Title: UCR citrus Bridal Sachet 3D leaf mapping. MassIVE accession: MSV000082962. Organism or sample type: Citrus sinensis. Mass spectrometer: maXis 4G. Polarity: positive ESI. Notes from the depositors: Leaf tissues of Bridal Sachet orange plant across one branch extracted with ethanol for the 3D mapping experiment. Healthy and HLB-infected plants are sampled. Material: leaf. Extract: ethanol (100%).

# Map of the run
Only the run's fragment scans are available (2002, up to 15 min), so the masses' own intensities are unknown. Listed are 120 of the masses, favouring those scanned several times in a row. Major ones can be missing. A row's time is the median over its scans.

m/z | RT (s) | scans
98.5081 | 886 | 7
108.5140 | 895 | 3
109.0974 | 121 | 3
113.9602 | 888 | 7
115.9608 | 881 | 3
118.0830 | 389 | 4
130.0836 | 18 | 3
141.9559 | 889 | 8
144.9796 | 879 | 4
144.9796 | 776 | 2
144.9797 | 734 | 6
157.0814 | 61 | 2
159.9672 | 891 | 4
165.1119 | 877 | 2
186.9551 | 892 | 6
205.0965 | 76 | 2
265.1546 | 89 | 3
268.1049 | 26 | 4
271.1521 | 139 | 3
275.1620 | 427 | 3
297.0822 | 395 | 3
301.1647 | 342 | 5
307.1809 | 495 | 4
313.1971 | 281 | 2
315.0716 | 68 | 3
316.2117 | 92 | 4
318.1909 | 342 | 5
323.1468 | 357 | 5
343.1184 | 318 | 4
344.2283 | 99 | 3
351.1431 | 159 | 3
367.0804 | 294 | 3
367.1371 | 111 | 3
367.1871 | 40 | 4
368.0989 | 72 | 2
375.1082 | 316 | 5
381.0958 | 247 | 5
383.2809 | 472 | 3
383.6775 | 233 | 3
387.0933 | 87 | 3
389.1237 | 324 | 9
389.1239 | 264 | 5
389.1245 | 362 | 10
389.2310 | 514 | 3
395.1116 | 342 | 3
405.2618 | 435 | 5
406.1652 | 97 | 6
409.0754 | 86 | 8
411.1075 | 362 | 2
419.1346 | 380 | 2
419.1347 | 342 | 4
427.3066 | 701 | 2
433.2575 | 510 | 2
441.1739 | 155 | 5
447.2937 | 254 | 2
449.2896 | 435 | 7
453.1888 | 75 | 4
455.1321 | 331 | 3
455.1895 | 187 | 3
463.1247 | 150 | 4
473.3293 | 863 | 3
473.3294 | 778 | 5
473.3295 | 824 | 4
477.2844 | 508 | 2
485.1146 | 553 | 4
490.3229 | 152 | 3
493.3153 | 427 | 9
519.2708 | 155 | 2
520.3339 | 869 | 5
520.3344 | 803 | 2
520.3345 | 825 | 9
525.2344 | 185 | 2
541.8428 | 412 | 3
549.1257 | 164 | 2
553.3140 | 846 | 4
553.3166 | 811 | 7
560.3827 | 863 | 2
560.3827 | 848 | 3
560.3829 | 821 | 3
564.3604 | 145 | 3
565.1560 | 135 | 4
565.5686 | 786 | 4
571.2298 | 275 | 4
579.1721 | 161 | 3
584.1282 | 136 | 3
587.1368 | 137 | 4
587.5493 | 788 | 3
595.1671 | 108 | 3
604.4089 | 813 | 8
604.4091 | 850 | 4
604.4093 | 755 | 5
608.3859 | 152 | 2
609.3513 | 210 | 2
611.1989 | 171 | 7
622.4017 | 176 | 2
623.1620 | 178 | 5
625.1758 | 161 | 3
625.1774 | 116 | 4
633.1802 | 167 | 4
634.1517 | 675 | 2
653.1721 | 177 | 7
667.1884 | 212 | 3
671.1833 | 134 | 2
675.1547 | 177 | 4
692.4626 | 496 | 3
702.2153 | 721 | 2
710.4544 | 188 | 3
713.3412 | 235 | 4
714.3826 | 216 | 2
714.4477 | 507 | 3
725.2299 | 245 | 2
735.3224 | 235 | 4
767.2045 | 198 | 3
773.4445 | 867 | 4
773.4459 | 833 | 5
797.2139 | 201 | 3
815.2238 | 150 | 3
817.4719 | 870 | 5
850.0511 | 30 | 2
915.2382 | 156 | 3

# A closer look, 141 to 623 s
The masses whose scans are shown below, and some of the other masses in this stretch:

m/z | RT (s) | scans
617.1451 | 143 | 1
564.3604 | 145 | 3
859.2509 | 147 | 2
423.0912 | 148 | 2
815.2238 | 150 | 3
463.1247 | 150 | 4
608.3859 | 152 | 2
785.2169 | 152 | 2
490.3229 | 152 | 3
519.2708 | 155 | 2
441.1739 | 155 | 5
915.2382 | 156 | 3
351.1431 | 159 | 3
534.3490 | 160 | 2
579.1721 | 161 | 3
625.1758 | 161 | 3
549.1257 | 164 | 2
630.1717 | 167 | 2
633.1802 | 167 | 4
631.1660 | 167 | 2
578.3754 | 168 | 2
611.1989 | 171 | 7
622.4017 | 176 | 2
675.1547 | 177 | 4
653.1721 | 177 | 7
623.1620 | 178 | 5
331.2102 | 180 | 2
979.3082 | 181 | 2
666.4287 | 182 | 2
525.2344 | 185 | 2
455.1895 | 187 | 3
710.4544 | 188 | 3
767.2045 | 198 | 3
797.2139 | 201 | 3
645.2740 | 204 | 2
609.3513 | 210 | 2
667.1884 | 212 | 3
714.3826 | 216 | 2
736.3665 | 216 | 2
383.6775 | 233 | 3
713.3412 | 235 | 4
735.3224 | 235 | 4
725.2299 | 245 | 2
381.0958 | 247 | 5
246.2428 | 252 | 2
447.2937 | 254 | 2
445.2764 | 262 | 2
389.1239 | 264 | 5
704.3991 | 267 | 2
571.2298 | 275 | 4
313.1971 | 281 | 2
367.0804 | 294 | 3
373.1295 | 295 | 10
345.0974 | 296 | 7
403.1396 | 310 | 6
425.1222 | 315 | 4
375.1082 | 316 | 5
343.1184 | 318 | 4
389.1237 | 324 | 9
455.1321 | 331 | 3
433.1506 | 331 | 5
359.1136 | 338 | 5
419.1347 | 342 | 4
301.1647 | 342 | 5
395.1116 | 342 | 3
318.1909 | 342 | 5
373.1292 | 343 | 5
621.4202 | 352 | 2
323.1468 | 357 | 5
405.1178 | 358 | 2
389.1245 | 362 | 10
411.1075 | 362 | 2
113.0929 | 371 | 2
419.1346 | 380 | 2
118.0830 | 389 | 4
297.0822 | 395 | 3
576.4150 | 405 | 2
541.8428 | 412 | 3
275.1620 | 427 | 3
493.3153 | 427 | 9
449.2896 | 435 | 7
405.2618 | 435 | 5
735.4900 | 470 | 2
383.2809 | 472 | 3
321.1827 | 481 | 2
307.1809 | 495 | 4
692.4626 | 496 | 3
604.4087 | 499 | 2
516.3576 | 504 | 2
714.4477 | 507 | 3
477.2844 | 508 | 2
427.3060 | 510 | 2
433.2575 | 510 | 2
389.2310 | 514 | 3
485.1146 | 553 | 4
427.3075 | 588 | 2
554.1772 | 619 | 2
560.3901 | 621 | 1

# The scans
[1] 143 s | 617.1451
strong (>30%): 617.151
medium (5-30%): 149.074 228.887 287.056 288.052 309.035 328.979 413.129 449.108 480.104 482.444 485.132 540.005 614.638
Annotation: Best ion formula, uncertain: C27H30NaO15+. (p = 0.68).
Possible structures for C27H30O15 [M+Na]+ (probability): Veronicastroside, CC1OC(OC2C(Oc3cc(O)c4c(=O)cc(-c5ccc(O)c(O)c5)oc4c3)OC(CO)C(O)C2O)C(O)C(O)C1O 0.07 | Luteolin 7-rutinoside, CC1OC(OCC2OC(Oc3cc(O)c4c(=O)cc(-c5ccc(O)c(O)c5)oc4c3)C(O)C(O)C2O)C(O)C(O)C1O 0.03 | other 0.90
Peak assignments: 617.151 = C27H30NaO15+ precursor | 485.132 = C21H25O13+ | 413.129 = C15H25O13+ | 287.056 = C15H11O6+

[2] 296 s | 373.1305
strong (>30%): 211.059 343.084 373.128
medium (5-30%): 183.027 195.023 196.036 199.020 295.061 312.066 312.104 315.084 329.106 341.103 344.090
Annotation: Ion C20H21O7+, likely [M+H]+ of C20H20O7; structure open. (p = 0.84). Class: Flavonoids. This scan alone may not settle the call.
Possible structures for C20H20O7 [M+H]+ (probability): Sinensetin, COc1ccc(-c2cc(=O)c3c(OC)c(OC)c(OC)cc3o2)cc1OC 0.17 | Quercetin Pentamethyl Ether, COc1cc(OC)c2c(=O)c(OC)c(-c3ccc(OC)c(OC)c3)oc2c1 0.04 | COc1cc(OC)c2c(=O)cc(-c3cc(OC)c(OC)c(OC)c3)oc2c1 0.03 | other 0.76
Peak assignments: 373.128 = C20H21O7+ precursor | 341.103 = C19H17O6+ | 315.084 = C17H15O6+ | 295.061 = C17H11O5+ | 211.059 = C10H11O5+ | 183.027 = C8H7O5+

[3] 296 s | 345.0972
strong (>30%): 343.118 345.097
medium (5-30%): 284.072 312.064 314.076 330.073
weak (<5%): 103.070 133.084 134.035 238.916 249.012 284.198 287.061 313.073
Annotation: Best ion formula, uncertain: C18H17O7+.

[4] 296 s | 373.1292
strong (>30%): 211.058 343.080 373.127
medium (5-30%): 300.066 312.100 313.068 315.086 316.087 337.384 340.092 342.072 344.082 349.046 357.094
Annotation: Best ion formula, uncertain: C20H21O7+. (p = 0.57).
Peak assignments: 373.127 = C20H21O7+ precursor | 357.094 = C19H17O7+ | 343.080 = C18H15O7+ | 315.086 = C17H15O6+ | 313.068 = C17H13O6+ | 211.058 = C10H11O5+

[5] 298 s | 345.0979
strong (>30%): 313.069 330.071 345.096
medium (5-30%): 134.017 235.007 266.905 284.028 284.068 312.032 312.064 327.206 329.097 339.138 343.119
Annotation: Ion C18H17O7+, likely [M+H]+ of C18H16O7; structure open.

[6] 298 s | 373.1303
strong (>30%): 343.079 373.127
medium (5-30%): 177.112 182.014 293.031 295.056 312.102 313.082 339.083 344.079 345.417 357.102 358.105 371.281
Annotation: Ion formula C20H21O7+; adduct and structure open. This scan alone may not settle the call.

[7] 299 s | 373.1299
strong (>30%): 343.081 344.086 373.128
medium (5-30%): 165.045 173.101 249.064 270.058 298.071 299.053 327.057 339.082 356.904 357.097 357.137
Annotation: Ion formula C20H21O7+; adduct and structure open. This scan alone may not settle the call.

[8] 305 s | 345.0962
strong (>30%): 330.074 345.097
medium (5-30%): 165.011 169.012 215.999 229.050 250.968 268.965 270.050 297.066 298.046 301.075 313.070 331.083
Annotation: Ion C18H17O7+, likely [M+H]+ of C18H16O7; structure open.

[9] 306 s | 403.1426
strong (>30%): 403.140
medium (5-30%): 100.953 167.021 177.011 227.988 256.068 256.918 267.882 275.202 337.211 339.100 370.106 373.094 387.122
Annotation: Best ion formula, uncertain: C21H23O8+. This scan alone may not settle the call.

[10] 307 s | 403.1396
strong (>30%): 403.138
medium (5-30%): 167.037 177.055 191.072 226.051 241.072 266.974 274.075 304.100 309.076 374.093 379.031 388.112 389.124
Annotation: Ion formula C21H23O8+; adduct and structure open. This scan alone may not settle the call.

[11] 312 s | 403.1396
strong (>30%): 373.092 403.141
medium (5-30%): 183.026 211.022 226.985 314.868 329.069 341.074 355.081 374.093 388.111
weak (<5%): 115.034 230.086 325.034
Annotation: [M+H]+ of C21H22O8; a weak lead is Nobiletin, COc1ccc(-c2cc(=O)c3c(OC)c(OC)c(OC)c(OC)c3o2)cc1OC or something close to it. (p = 0.56).
Possible structures for C21H22O8 [M+H]+ (probability): Nobiletin, COc1ccc(-c2cc(=O)c3c(OC)c(OC)c(OC)c(OC)c3o2)cc1OC 0.26 | COc1ccc(OC)c(-c2cc(=O)c3c(OC)c(OC)c(OC)c(OC)c3o2)c1 0.09 | 2-(2,4-dimethoxyphenyl)-5,6,7,8-tetramethoxychromen-4-one, COc1ccc(-c2cc(=O)c3c(OC)c(OC)c(OC)c(OC)c3o2)c(OC)c1 0.03 | other 0.62
Peak assignments: 403.141 = C21H23O8+ precursor | 373.092 = C19H17O8+ | 355.081 = C19H15O7+ | 211.022 = C9H7O6+

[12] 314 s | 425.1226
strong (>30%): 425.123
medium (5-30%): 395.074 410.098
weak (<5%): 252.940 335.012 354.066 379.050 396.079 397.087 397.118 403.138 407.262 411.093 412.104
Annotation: Comes out with scan 11, and together they fit one molecule, C21H22O8, as [M+H]+ there and [M+Na]+ here. The ion is then C21H22NaO8+.
Peak assignments: 425.123 = C21H22NaO8+ precursor | 397.087 = C19H18NaO8+ | 395.074 = C19H16NaO8+

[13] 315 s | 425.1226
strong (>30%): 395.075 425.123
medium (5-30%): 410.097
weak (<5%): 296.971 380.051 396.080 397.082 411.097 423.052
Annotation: Elutes with scan 11, and the two masses fit one molecule, C21H22O8, as [M+H]+ there and [M+Na]+ here. Likely Nobiletin, COc1ccc(-c2cc(=O)c3c(OC)c(OC)c(OC)c(OC)c3o2)cc1OC (C21H22O8, [M+Na]+). (p = 0.71). Class: Flavonoids.
Possible structures for C21H22O8 [M+Na]+ (probability): Nobiletin, COc1ccc(-c2cc(=O)c3c(OC)c(OC)c(OC)c(OC)c3o2)cc1OC 0.71 | other 0.29
Peak assignments: 425.123 = C21H22NaO8+ precursor | 395.075 = C19H16NaO8+

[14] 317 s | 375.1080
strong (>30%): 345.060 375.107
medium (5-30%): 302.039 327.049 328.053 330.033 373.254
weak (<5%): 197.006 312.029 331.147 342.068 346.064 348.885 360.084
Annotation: Ion C19H19O8+, likely [M+H]+ of C19H18O8; structure open. (p = 0.96). Class: Flavonoids.
Possible structures for C19H18O8 [M+H]+ (probability): COc1ccc(O)cc1-c1cc(=O)c2c(O)c(OC)c(OC)c(OC)c2o1 0.11 | Gardenin D, COc1ccc(-c2cc(=O)c3c(O)c(OC)c(OC)c(OC)c3o2)cc1O 0.09 | 8-Methoxycirsilineol, COc1cc(-c2cc(=O)c3c(O)c(OC)c(OC)c(OC)c3o2)ccc1O 0.06 | other 0.74
Peak assignments: 375.107 = C19H19O8+ precursor | 345.060 = C17H13O8+ | 327.049 = C17H11O7+ | 197.006 = C8H5O6+

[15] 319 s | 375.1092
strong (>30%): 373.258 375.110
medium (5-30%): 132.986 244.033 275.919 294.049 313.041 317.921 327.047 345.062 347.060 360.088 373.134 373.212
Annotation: Ion formula C19H19O8+; adduct and structure open. This scan alone may not settle the call.

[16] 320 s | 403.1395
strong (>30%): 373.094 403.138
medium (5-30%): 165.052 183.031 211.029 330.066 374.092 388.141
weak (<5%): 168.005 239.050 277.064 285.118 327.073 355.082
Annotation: Comes out with scan 13, and together they fit one molecule, C21H22O8, as [M+Na]+ there and [M+H]+ here. [M+H]+ of C21H22O8; a weak lead is Nobiletin, COc1ccc(-c2cc(=O)c3c(OC)c(OC)c(OC)c(OC)c3o2)cc1OC or something close to it.

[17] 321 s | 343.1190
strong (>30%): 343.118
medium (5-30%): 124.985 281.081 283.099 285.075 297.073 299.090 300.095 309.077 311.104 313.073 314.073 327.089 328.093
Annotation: Ion C19H19O6+, likely [M+H]+ of C19H18O6; structure open.

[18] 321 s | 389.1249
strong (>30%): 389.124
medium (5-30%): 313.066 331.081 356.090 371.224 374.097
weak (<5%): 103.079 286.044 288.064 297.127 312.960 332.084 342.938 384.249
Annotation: Ion formula C20H21O8+; adduct and structure open. This scan alone may not settle the call.

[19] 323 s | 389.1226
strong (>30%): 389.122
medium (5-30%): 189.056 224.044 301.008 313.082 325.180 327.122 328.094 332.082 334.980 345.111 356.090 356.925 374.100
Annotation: Best ion formula, uncertain: C20H21O8+. This scan alone may not settle the call.

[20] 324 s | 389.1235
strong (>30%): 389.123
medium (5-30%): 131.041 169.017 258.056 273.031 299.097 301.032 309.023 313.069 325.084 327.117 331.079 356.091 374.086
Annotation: Ion formula C20H21O8+; adduct and structure open. This scan alone may not settle the call.

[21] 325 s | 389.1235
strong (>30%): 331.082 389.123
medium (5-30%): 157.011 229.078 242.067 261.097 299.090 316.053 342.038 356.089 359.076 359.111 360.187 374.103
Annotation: Best ion formula, uncertain: C20H21O8+. (p = 0.68). Class: Flavonoids.
Peak assignments: 389.123 = C20H21O8+ precursor | 359.111 = C19H19O7+ | 359.076 = C18H15O8+ | 331.082 = C17H15O7+ | 299.090 = C17H15O5+ | 157.011 = C6H5O5+

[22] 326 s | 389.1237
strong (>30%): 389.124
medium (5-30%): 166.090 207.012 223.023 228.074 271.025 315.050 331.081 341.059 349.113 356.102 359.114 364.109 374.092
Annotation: Ion formula C20H21O8+; adduct and structure open. This scan alone may not settle the call.

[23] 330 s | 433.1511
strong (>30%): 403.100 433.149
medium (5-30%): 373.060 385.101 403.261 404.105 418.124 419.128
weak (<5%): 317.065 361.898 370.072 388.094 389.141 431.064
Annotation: Ion C22H25O9+, likely [M+H]+ of C22H24O9; structure open. (p = 0.86). Class: Flavonoids.
Peak assignments: 433.149 = C22H25O9+ precursor | 403.100 = C20H19O9+ | 317.065 = C16H13O7+

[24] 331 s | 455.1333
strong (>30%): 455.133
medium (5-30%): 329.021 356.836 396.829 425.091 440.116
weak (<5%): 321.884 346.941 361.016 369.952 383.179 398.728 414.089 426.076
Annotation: Appears at about the same time as scan 23, and the two masses fit one molecule, C22H24O9, as [M+H]+ there and [M+Na]+ here. The ion is then C22H24NaO9+.

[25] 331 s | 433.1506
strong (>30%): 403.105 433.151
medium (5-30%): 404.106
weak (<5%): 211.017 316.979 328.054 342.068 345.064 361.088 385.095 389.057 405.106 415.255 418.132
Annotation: Ion C22H25O9+, likely [M+H]+ of C22H24O9; structure open.

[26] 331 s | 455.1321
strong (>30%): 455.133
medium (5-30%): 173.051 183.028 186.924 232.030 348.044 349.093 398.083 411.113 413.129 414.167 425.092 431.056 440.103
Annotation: Elutes with scan 23, and together they fit one molecule, C22H24O9, as [M+H]+ there and [M+Na]+ here. That would make the ion C22H24NaO9+.

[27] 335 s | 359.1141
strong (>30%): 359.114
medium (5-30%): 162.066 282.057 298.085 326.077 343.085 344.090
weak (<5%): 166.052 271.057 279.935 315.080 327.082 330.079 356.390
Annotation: Ion C19H19O7+, likely [M+H]+ of C19H18O7; structure open.

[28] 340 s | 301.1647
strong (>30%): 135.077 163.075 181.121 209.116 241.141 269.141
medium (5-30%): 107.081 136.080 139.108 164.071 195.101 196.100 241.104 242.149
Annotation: Ion C15H25O6+, likely [M+H]+ of C15H24O6; structure open. This scan alone may not settle the call. (p = 0.91).
Peak assignments: 241.141 = C13H21O4+ | 241.104 = C12H17O5+ | 209.116 = C12H17O3+ | 195.101 = C11H15O3+ | 181.121 = C11H17O2+ | 163.075 = C10H11O2+

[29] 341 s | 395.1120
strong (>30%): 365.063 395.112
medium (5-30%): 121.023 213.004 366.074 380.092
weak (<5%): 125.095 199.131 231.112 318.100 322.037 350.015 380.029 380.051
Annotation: Ion C20H20NaO7+, likely [M+Na]+ of C20H20O7; structure open. This scan alone may not settle the call. (p = 0.75).
Peak assignments: 395.112 = C20H20NaO7+ precursor | 365.063 = C18H14NaO7+

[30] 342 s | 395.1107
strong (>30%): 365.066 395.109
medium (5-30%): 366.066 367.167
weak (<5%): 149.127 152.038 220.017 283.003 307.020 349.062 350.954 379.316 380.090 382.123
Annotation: Ion C20H20NaO7+, likely [M+Na]+ of C20H20O7; structure open.

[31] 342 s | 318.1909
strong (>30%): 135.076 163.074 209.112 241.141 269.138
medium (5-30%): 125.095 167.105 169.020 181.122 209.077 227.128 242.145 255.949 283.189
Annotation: Appears at about the same time as scan 28, and together they fit one molecule, C15H24O6, as [M+H]+ there and [M+NH4]+ here. So this ion is probably C15H28NO6+.
Peak assignments: 269.138 = C14H21O5+ | 241.141 = C13H21O4+ | 227.128 = C12H19O4+ | 181.122 = C11H17O2+ | 167.105 = C10H15O2+ | 163.074 = C10H11O2+ | 125.095 = C8H13O+

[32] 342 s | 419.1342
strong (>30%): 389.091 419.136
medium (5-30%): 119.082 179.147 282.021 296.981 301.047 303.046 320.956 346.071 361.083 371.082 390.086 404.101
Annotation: Ion C21H23O9+, likely [M+H]+ of C21H22O9; structure open. Much of the strong signal is not assigned to this ion.

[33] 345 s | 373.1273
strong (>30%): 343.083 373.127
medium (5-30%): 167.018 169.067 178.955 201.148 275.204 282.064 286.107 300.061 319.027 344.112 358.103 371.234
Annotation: Elutes with scan 29, and together they fit one molecule, C20H20O7, as [M+Na]+ there and [M+H]+ here. The ion is then C20H21O7+.

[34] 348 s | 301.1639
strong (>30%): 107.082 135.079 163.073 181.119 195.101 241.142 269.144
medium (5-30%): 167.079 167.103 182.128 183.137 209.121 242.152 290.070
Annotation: Ion formula C15H25O6+; adduct and structure open. This scan alone may not settle the call. Much of the strong signal is not assigned to this ion.

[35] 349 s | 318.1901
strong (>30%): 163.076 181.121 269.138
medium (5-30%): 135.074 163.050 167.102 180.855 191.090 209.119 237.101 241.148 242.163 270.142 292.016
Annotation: Comes out with scan 28, and the two masses fit one molecule, C15H24O6, as [M+H]+ there and [M+NH4]+ here. That would make the ion C15H28NO6+.
Peak assignments: 269.138 = C14H21O5+ | 191.090 = C8H15O5+ | 181.121 = C11H17O2+ | 163.076 = C10H11O2+

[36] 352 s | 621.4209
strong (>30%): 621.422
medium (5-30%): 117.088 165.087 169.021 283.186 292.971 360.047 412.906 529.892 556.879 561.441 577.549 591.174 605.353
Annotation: Ion formula C30H62NaO11+; adduct and structure open. This ion alone may not settle the call.

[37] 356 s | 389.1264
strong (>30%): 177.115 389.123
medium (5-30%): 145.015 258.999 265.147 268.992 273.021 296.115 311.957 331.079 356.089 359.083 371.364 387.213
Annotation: Ion formula C20H21O8+; adduct and structure open. This scan alone may not settle the call.

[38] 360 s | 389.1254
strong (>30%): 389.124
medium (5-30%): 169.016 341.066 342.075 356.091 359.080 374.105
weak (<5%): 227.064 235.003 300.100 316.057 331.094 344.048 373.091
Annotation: Best ion formula, uncertain: C20H21O8+.

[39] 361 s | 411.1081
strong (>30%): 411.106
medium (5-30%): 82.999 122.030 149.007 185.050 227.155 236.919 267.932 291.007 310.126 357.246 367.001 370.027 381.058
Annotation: Best ion formula, uncertain: C20H20NaO8+. This scan alone may not settle the call.

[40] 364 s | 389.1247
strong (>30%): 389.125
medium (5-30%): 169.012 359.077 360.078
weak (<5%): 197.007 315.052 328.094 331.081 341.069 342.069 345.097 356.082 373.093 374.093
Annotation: Ion C20H21O8+, likely [M+H]+ of C20H20O8; structure open. (p = 0.92). Class: Flavonoids. This scan alone may not settle the call.
Possible structures for C20H20O8 [M+H]+ (probability): 5-Demethylnobiletin, COc1ccc(-c2cc(=O)c3c(O)c(OC)c(OC)c(OC)c3o2)cc1OC 0.19 | UNII-8YB4C23QVN, COc1ccc(-c2cc(=O)c3c(OC)c(OC)c(O)c(OC)c3o2)cc1OC 0.05 | other 0.76
Peak assignments: 389.125 = C20H21O8+ precursor | 373.093 = C19H17O8+ | 359.077 = C18H15O8+ | 345.097 = C18H17O7+ | 331.081 = C17H15O7+ | 197.007 = C8H5O6+ | 169.012 = C7H5O5+

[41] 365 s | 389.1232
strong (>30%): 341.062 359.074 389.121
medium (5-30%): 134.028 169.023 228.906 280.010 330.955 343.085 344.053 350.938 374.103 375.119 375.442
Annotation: Ion formula C20H21O8+; adduct and structure open. This scan alone may not settle the call.

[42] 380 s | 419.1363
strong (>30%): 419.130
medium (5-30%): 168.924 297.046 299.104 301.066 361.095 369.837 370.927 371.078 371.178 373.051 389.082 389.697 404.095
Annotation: Ion formula C21H23O9+; adduct and structure open. This scan alone may not settle the call.

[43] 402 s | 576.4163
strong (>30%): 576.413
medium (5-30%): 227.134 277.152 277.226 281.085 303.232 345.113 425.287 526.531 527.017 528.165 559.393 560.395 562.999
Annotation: Best ion formula, uncertain: C30H58NO9+. This scan alone may not settle the call.

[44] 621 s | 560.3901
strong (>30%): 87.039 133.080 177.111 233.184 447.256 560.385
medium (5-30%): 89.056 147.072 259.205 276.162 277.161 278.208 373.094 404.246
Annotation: Best ion formula, uncertain: C30H55O9+. The selected precursor is its M+1 isotope peak.

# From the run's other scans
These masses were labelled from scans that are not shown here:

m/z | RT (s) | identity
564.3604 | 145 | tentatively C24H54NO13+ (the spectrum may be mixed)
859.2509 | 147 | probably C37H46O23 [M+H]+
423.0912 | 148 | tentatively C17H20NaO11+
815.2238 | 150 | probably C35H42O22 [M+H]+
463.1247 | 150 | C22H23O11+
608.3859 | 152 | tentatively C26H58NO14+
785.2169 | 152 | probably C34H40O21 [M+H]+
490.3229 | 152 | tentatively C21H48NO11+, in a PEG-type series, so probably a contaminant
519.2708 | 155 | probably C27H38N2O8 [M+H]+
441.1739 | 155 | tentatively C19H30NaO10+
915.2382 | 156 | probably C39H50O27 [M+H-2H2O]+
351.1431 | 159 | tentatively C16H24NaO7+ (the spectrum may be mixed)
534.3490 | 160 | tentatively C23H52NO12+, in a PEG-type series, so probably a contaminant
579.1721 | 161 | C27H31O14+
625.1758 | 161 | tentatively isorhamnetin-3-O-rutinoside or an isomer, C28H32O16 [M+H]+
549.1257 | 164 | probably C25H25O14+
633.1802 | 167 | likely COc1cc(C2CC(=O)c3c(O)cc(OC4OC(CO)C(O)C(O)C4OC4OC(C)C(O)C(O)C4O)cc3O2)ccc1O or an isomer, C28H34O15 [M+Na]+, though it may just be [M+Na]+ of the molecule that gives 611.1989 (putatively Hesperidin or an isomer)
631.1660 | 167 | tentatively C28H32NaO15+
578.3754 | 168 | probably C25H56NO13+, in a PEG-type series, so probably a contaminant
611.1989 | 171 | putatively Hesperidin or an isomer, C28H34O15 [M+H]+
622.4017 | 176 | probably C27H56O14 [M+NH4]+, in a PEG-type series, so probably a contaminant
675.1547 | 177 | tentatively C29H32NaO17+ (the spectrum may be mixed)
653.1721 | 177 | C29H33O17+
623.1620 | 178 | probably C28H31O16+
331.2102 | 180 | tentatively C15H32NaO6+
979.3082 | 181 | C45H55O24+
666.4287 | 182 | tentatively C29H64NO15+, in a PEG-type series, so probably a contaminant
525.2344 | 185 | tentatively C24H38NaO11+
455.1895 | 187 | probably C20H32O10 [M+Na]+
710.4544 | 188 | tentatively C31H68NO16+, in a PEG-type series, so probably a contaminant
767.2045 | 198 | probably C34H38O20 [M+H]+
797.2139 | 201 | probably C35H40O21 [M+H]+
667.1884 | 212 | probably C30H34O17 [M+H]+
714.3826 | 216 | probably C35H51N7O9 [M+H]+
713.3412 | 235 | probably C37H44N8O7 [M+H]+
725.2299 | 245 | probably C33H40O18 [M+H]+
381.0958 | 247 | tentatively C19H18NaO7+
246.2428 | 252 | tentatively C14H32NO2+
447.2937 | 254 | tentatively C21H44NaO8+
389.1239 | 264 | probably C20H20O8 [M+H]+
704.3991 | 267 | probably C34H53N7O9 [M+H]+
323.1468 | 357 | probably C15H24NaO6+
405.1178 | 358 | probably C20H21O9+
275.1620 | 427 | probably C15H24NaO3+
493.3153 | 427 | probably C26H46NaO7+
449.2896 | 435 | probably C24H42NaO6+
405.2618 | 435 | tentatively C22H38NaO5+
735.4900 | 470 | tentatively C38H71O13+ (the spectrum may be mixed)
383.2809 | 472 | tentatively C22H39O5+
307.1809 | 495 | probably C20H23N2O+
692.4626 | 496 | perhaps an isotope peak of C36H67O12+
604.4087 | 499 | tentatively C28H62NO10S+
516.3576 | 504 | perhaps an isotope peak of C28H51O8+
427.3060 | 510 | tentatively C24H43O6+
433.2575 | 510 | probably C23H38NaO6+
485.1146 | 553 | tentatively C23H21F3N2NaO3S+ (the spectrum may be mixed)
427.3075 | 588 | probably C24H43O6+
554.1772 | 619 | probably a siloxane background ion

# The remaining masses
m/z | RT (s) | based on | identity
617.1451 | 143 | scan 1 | tentatively C27H30NaO15+
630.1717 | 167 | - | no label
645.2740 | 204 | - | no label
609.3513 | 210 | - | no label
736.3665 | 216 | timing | probably [M+Na]+ of the molecule that gives 714.3826 (C35H51N7O9)
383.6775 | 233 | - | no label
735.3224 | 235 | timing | probably [M+Na]+ of the molecule that gives 713.3412 (C37H44N8O7)
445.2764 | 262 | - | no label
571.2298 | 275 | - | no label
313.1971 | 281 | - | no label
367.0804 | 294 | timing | probably [M+Na]+ of the molecule that gives 345.0974 (C18H16O7)
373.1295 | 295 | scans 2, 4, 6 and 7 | probably C20H20O7 [M+H]+
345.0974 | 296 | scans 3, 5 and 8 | probably C18H16O7 [M+H]+
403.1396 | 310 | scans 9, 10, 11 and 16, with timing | probably [M+H]+ of the molecule that gives 425.1222 (likely Nobiletin)
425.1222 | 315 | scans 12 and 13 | likely Nobiletin, C21H22O8 [M+Na]+
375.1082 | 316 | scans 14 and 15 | probably C19H18O8 [M+H]+
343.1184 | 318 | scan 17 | probably C19H18O6 [M+H]+
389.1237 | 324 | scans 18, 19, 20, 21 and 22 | probably C20H21O8+
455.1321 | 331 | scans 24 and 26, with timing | probably [M+Na]+ of the molecule that gives 433.1506 (C22H24O9)
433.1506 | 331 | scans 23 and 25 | probably C22H24O9 [M+H]+
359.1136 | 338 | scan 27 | probably C19H18O7 [M+H]+
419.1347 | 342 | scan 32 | probably C21H22O9 [M+H]+ (the spectrum may be mixed)
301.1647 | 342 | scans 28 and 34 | probably C15H24O6 [M+H]+
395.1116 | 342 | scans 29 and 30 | probably C20H20O7 [M+Na]+
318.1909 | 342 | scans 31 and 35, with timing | probably [M+NH4]+ of the molecule that gives 301.1647 (C15H24O6)
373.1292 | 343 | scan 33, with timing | probably [M+H]+ of the molecule that gives 395.1116 (C20H20O7)
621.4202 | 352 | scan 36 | probably C30H62NaO11+
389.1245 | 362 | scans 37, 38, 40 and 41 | probably C20H20O8 [M+H]+
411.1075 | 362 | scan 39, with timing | probably [M+Na]+ of the molecule that gives 389.1245 (C20H20O8)
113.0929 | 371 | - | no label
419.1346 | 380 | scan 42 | probably C21H23O9+
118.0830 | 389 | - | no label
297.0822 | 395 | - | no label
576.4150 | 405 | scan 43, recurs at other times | tentatively C30H58NO9+ (perhaps background, or a peak's tail)
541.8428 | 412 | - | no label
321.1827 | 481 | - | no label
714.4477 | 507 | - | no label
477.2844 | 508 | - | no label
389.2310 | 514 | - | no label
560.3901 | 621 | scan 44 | perhaps an isotope peak of C30H55O9+

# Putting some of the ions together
- At 216 s, 2 masses probably come from one molecule, C35H51N7O9: 714.3826 [M+H]+ and 736.3665 [M+Na]+.
- At 235 s, 2 masses probably come from one molecule, C37H44N8O7: 713.3412 [M+H]+ and 735.3224 [M+Na]+.
- At 296 s, 2 masses probably come from one molecule, C18H16O7: 345.0974 [M+H]+ and 367.0804 [M+Na]+.
- At 315 s, 2 masses probably come from one molecule, likely Nobiletin (C21H22O8): 425.1222 [M+Na]+ and 403.1396 [M+H]+.
- At 331 s, 2 masses probably come from one molecule, C22H24O9: 433.1506 [M+H]+ and 455.1321 [M+Na]+.
- At 342 s, 2 masses probably come from one molecule, C15H24O6: 301.1647 [M+H]+ and 318.1909 [M+NH4]+.
- At 342 s, 2 masses probably come from one molecule, C20H20O7: 395.1116 [M+Na]+ and 373.1292 [M+H]+.
- At 362 s, 2 masses probably come from one molecule, C20H20O8: 389.1245 [M+H]+ and 411.1075 [M+Na]+.